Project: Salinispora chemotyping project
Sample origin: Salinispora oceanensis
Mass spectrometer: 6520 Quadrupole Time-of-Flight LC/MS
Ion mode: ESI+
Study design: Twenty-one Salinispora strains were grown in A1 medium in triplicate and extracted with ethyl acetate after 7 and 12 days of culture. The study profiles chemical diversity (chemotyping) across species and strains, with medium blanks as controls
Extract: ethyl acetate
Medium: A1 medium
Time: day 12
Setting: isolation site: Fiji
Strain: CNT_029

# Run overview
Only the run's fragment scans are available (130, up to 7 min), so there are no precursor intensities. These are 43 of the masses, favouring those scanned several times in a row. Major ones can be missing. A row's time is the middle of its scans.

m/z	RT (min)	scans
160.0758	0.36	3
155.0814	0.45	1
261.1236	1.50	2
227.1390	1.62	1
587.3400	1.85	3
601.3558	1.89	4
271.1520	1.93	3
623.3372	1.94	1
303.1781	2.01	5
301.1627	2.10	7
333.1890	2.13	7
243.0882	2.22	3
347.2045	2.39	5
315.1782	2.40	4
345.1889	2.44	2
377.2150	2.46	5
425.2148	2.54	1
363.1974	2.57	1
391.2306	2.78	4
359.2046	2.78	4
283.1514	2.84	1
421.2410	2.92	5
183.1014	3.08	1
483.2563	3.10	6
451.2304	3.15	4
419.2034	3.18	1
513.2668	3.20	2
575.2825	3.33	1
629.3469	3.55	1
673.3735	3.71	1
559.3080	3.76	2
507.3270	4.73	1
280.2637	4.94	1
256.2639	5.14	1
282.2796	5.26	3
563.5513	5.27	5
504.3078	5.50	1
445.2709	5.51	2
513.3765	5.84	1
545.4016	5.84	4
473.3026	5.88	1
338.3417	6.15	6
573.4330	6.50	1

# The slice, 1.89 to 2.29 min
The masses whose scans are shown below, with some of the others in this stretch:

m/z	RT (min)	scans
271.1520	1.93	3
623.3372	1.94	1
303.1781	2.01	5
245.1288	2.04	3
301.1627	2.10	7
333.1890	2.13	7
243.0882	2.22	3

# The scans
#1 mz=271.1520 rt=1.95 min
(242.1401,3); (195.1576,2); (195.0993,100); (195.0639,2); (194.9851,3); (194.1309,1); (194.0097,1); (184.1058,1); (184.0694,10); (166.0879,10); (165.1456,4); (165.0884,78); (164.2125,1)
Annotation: Unassigned.

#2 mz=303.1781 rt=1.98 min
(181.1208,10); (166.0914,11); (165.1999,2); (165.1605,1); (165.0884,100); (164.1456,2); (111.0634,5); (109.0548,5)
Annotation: Ion formula probably C11H23N6O4+. Estimated probability 0.66.
Annotated peaks:
181.1208 C9H15N3O+•
165.0884 C6H9N6+

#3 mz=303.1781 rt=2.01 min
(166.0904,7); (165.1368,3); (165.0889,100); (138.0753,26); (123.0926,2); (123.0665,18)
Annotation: Ion formula probably C11H23N6O4+. Estimated probability 0.66.
Annotated peaks:
165.0889 C6H9N6+
138.0753 C4H12NO4+ (C7H11N5 lost)
123.0665 C5H7N4+ (C6H16N2O4 lost)

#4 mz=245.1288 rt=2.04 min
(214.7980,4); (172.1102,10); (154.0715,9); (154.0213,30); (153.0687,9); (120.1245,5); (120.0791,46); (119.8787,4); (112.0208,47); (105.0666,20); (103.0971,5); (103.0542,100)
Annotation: Composition C14H17N2O2+; not identified further. A better scan would help confirm this. Some main peaks are unassigned, so the spectrum may be mixed.

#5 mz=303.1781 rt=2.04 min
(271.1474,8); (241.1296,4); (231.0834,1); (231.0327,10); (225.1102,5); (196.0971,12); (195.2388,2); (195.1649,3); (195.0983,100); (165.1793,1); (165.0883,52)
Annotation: Composition C11H23N6O4+; not identified further.

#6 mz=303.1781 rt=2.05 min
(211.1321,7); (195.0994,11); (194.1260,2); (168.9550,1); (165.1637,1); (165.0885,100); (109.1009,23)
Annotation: Ion formula probably C11H23N6O4+. A better scan would help confirm this. Estimated probability 0.89.
Annotated peaks:
195.0994 C9H13N3O2+•
165.0885 C6H9N6+

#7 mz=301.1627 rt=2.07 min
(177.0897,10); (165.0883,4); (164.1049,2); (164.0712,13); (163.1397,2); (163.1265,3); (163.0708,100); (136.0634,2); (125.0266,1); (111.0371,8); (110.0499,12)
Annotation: Ion C11H21N6O4+, likely [M+H]+ of C11H20N6O4; structure open. Estimated probability 0.89.
Annotated peaks:
165.0883 C6H9N6+ (C5H12O4 lost)
163.0708 C5H11N2O4+ (C6H10N4 lost)
Chance of each structure:
COCNc1nc(N(CO)COC)nc(N(CO)COC)n1 as [M+H-H2O]+: 18%
COCNc1nc(NC(C)=O)nc(N(COC)COC)n1 as [M+H]+: 7%
COCN(CO)c1nc(NCO)nc(N(COC)COC)n1 as [M+H-H2O]+: 6%
COCNc1nc(N(C)COC)nc(N(C=O)COC)n1 as [M+H]+: 4%
other: 65%

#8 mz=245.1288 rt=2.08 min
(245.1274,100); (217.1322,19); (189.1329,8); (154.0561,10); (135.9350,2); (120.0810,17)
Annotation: Ion C14H17N2O2+, likely [M+H]+ of C14H16N2O2; structure open. Estimated probability 0.82.
Annotated peaks:
245.1274 C14H17N2O2+ (precursor)
217.1322 C13H17N2O+ (CO lost)
120.0810 C8H10N+ (C6H7NO2 lost)
Chance of each structure for C14H16N2O2 [M+H]+:
cyclo(L-Phe-D-Pro), O=C1NC(Cc2ccccc2)C(=O)N2CCCC12: 36%
other: 64%

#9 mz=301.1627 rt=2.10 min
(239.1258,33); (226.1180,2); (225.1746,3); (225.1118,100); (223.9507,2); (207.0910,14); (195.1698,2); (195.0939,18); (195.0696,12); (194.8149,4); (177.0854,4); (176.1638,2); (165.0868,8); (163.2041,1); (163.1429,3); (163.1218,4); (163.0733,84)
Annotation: Ion C11H21N6O4+, likely [M+H]+ of C11H20N6O4; structure open. Estimated probability 0.90.
Annotated peaks:
225.1118 C10H15N3O3+•
163.0733 C6H7N6+
Chance of each structure:
COCNc1nc(N(CO)COC)nc(N(CO)COC)n1 as [M+H-H2O]+: 18%
COCNc1nc(NC(C)=O)nc(N(COC)COC)n1 as [M+H]+: 7%
COCN(CO)c1nc(NCO)nc(N(COC)COC)n1 as [M+H-H2O]+: 6%
COCNc1nc(N(C)COC)nc(N(C=O)COC)n1 as [M+H]+: 4%
other: 65%

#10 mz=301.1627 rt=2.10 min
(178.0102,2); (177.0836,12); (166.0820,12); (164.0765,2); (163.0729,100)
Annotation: Ion C11H21N6O4+, likely [M+H]+ of C11H20N6O4; structure open. A better scan would help confirm this. Estimated probability 0.88.
Annotated peaks:
166.0820 C4H12N3O4+ (C7H9N3 lost)
163.0729 C6H7N6+
Chance of each structure:
COCNc1nc(N(CO)COC)nc(N(CO)COC)n1 as [M+H-H2O]+: 15%
COCNc1nc(NC(C)=O)nc(N(COC)COC)n1 as [M+H]+: 6%
COCN(CO)c1nc(NCO)nc(N(COC)COC)n1 as [M+H-H2O]+: 5%
COCNc1nc(N(C)COC)nc(N(C=O)COC)n1 as [M+H]+: 3%
other: 71%

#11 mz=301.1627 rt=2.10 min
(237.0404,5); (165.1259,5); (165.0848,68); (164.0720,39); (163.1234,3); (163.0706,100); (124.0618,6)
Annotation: Ion C11H21N6O4+, likely [M+H]+ of C11H20N6O4; structure open. A better scan would help confirm this. Estimated probability 0.84.
Annotated peaks:
163.0706 C5H11N2O4+ (C6H10N4 lost)

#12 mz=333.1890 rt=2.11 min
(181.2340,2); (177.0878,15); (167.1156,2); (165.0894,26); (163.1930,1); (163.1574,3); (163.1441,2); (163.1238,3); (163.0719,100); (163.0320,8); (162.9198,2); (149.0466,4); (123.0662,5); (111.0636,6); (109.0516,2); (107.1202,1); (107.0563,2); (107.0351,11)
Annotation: Ion C12H25N6O5+, likely [M+H]+ of C12H24N6O5; structure open. A better scan would help confirm this. Estimated probability 0.91.
Annotated peaks:
165.0894 C8H11N3O+•
123.0662 C5H7N4+
107.0351 C4H3N4+
Chance of each structure for C12H24N6O5 [M+H]+:
COCN(COC)c1nc(NCO)nc(N(COC)COC)n1: 42%
COCNc1nc(N(CO)COC)nc(N(COC)COC)n1: 27%
other: 31%

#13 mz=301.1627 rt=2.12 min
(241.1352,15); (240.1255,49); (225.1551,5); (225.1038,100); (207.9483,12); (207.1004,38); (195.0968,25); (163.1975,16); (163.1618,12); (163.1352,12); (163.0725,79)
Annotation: Composition C11H21N6O4+; not identified further. A better scan would help confirm this. Some main peaks are unassigned, so the spectrum may be mixed.

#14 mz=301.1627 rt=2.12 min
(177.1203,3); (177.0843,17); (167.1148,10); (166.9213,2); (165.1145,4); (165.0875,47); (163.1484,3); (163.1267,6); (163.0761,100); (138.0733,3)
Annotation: Ion C11H21N6O4+, likely [M+H]+ of C11H20N6O4; structure open. A better scan would help confirm this. Estimated probability 0.88.
Annotated peaks:
167.1148 C4H15N4O3+ (C7H6N2O lost)
Chance of each structure:
COCNc1nc(N(CO)COC)nc(N(CO)COC)n1 as [M+H-H2O]+: 15%
COCNc1nc(NC(C)=O)nc(N(COC)COC)n1 as [M+H]+: 6%
COCN(CO)c1nc(NCO)nc(N(COC)COC)n1 as [M+H-H2O]+: 5%
COCNc1nc(N(C)COC)nc(N(C=O)COC)n1 as [M+H]+: 3%
other: 71%

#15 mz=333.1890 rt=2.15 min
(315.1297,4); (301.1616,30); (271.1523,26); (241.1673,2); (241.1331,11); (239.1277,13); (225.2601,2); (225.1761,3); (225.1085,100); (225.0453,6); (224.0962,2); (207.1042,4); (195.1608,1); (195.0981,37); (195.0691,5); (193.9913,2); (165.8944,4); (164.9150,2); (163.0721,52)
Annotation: Ion C12H25N6O5+, likely [M+H]+ of C12H24N6O5; structure open.

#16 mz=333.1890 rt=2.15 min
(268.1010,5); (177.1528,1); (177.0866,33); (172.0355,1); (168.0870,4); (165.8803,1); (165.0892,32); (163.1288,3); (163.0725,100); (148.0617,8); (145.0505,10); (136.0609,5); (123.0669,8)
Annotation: Ion C12H25N6O5+, likely [M+H]+ of C12H24N6O5; structure open. A better scan would help confirm this. Estimated probability 0.91.
Annotated peaks:
177.0866 C6H13N2O4+ (C6H12N4O lost)
163.0725 C6H7N6+
148.0617 C6H6N5+
123.0669 C5H7N4+
Chance of each structure for C12H24N6O5 [M+H]+:
COCN(COC)c1nc(NCO)nc(N(COC)COC)n1: 42%
COCNc1nc(N(CO)COC)nc(N(COC)COC)n1: 27%
other: 31%

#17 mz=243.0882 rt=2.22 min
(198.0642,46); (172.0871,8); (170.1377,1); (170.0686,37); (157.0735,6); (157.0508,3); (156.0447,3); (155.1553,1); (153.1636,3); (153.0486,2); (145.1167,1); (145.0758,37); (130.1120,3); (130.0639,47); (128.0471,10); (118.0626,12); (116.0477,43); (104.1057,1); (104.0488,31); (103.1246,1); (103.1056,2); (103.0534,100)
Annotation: [M+H]+ of C12H10N4O2; a weak lead is lumichrome, Cc1cc2nc3[nH]c(=O)[nH]c(=O)c3nc2cc1C or something close to it. A better scan would help confirm this. Estimated probability 0.56.
Annotated peaks:
172.0871 C10H10N3+ (C2HNO2 lost)
145.0758 C9H9N2+ (C3H2N2O2 lost)
130.0639 C9H8N+ (C3H3N3O2 lost)
104.0488 C7H6N+ (C5H5N3O2 lost)
103.0534 C8H7+ (C4H4N4O2 lost)
Chance of each structure for C12H10N4O2 [M+H]+:
lumichrome, Cc1cc2nc3[nH]c(=O)[nH]c(=O)c3nc2cc1C: 42%
6,7-dimethyl-1H-benzo[g]pteridine-2,4-dione, Cc1ccc2nc3[nH]c(=O)[nH]c(=O)c3nc2c1C: 4%
other: 54%

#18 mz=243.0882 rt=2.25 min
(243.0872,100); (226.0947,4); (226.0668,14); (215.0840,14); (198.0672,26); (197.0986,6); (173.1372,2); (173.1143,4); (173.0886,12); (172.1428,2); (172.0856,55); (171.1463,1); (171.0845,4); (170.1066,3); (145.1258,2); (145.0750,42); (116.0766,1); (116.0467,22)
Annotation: Likely lumichrome, Cc1cc2nc3[nH]c(=O)[nH]c(=O)c3nc2cc1C (C12H10N4O2, [M+H]+). Estimated probability 0.71.
Annotated peaks:
243.0872 C12H11N4O2+ (precursor)
198.0672 C11H8N3O+ (CH3NO lost)
172.0856 C10H10N3+ (C2HNO2 lost)
145.0750 C9H9N2+ (C3H2N2O2 lost)
Chance of each structure for C12H10N4O2 [M+H]+:
lumichrome, Cc1cc2nc3[nH]c(=O)[nH]c(=O)c3nc2cc1C: 71%
6,7-dimethyl-1H-benzo[g]pteridine-2,4-dione, Cc1ccc2nc3[nH]c(=O)[nH]c(=O)c3nc2c1C: 5%
6,8-dimethyl-1H-benzo[g]pteridine-2,4-dione, Cc1cc(C)c2nc3c(=O)[nH]c(=O)[nH]c3nc2c1: 4%
other: 20%

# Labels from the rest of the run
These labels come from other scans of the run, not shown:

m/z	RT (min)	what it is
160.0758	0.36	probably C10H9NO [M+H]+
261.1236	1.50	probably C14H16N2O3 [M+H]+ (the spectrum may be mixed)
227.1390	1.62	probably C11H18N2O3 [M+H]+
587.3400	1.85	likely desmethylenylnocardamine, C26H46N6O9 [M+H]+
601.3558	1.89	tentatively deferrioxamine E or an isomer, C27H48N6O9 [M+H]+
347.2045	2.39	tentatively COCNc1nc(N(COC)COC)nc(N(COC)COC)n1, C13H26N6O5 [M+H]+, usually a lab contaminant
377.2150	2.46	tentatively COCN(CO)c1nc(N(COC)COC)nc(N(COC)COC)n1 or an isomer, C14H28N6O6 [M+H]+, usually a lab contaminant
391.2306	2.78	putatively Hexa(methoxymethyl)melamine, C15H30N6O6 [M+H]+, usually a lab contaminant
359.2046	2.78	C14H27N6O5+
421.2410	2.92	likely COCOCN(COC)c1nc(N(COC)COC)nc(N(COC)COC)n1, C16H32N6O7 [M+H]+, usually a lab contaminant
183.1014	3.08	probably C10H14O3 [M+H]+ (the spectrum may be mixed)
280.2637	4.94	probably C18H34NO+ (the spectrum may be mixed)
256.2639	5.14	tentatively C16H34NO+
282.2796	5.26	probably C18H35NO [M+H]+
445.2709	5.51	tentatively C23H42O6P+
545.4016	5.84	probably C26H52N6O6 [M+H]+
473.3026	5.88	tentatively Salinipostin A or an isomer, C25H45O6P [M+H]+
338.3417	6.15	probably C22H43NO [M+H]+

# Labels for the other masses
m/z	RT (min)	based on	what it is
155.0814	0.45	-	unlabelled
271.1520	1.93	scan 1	unlabelled
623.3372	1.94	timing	probably [M+Na]+ of the molecule that gives 601.3558 (tentatively deferrioxamine E or an isomer)
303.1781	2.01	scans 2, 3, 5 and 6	tentatively C11H23N6O4+
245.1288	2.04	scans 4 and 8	probably C14H16N2O2 [M+H]+
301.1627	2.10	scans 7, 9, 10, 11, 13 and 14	probably C11H20N6O4 [M+H]+
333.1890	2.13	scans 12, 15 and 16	probably C12H24N6O5 [M+H]+
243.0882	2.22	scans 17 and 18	likely lumichrome, C12H10N4O2 [M+H]+
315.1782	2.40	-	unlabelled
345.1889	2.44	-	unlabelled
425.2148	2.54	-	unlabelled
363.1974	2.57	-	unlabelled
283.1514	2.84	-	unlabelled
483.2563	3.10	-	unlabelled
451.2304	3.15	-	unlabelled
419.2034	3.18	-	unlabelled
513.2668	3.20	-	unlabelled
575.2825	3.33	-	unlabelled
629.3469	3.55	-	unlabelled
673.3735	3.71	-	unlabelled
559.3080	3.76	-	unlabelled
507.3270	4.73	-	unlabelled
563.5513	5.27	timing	probably [2M+H]+ of the molecule that gives 282.2796 (C18H35NO)
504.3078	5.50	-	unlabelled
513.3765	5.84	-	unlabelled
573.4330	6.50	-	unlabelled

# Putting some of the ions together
- At 1.89 min, 2 masses probably come from one molecule, tentatively deferrioxamine E or an isomer (C27H48N6O9): 601.3558 [M+H]+ and 623.3372 [M+Na]+.
- At 5.26 min, 2 masses probably come from one molecule, C18H35NO: 282.2796 [M+H]+ and 563.5513 [2M+H]+.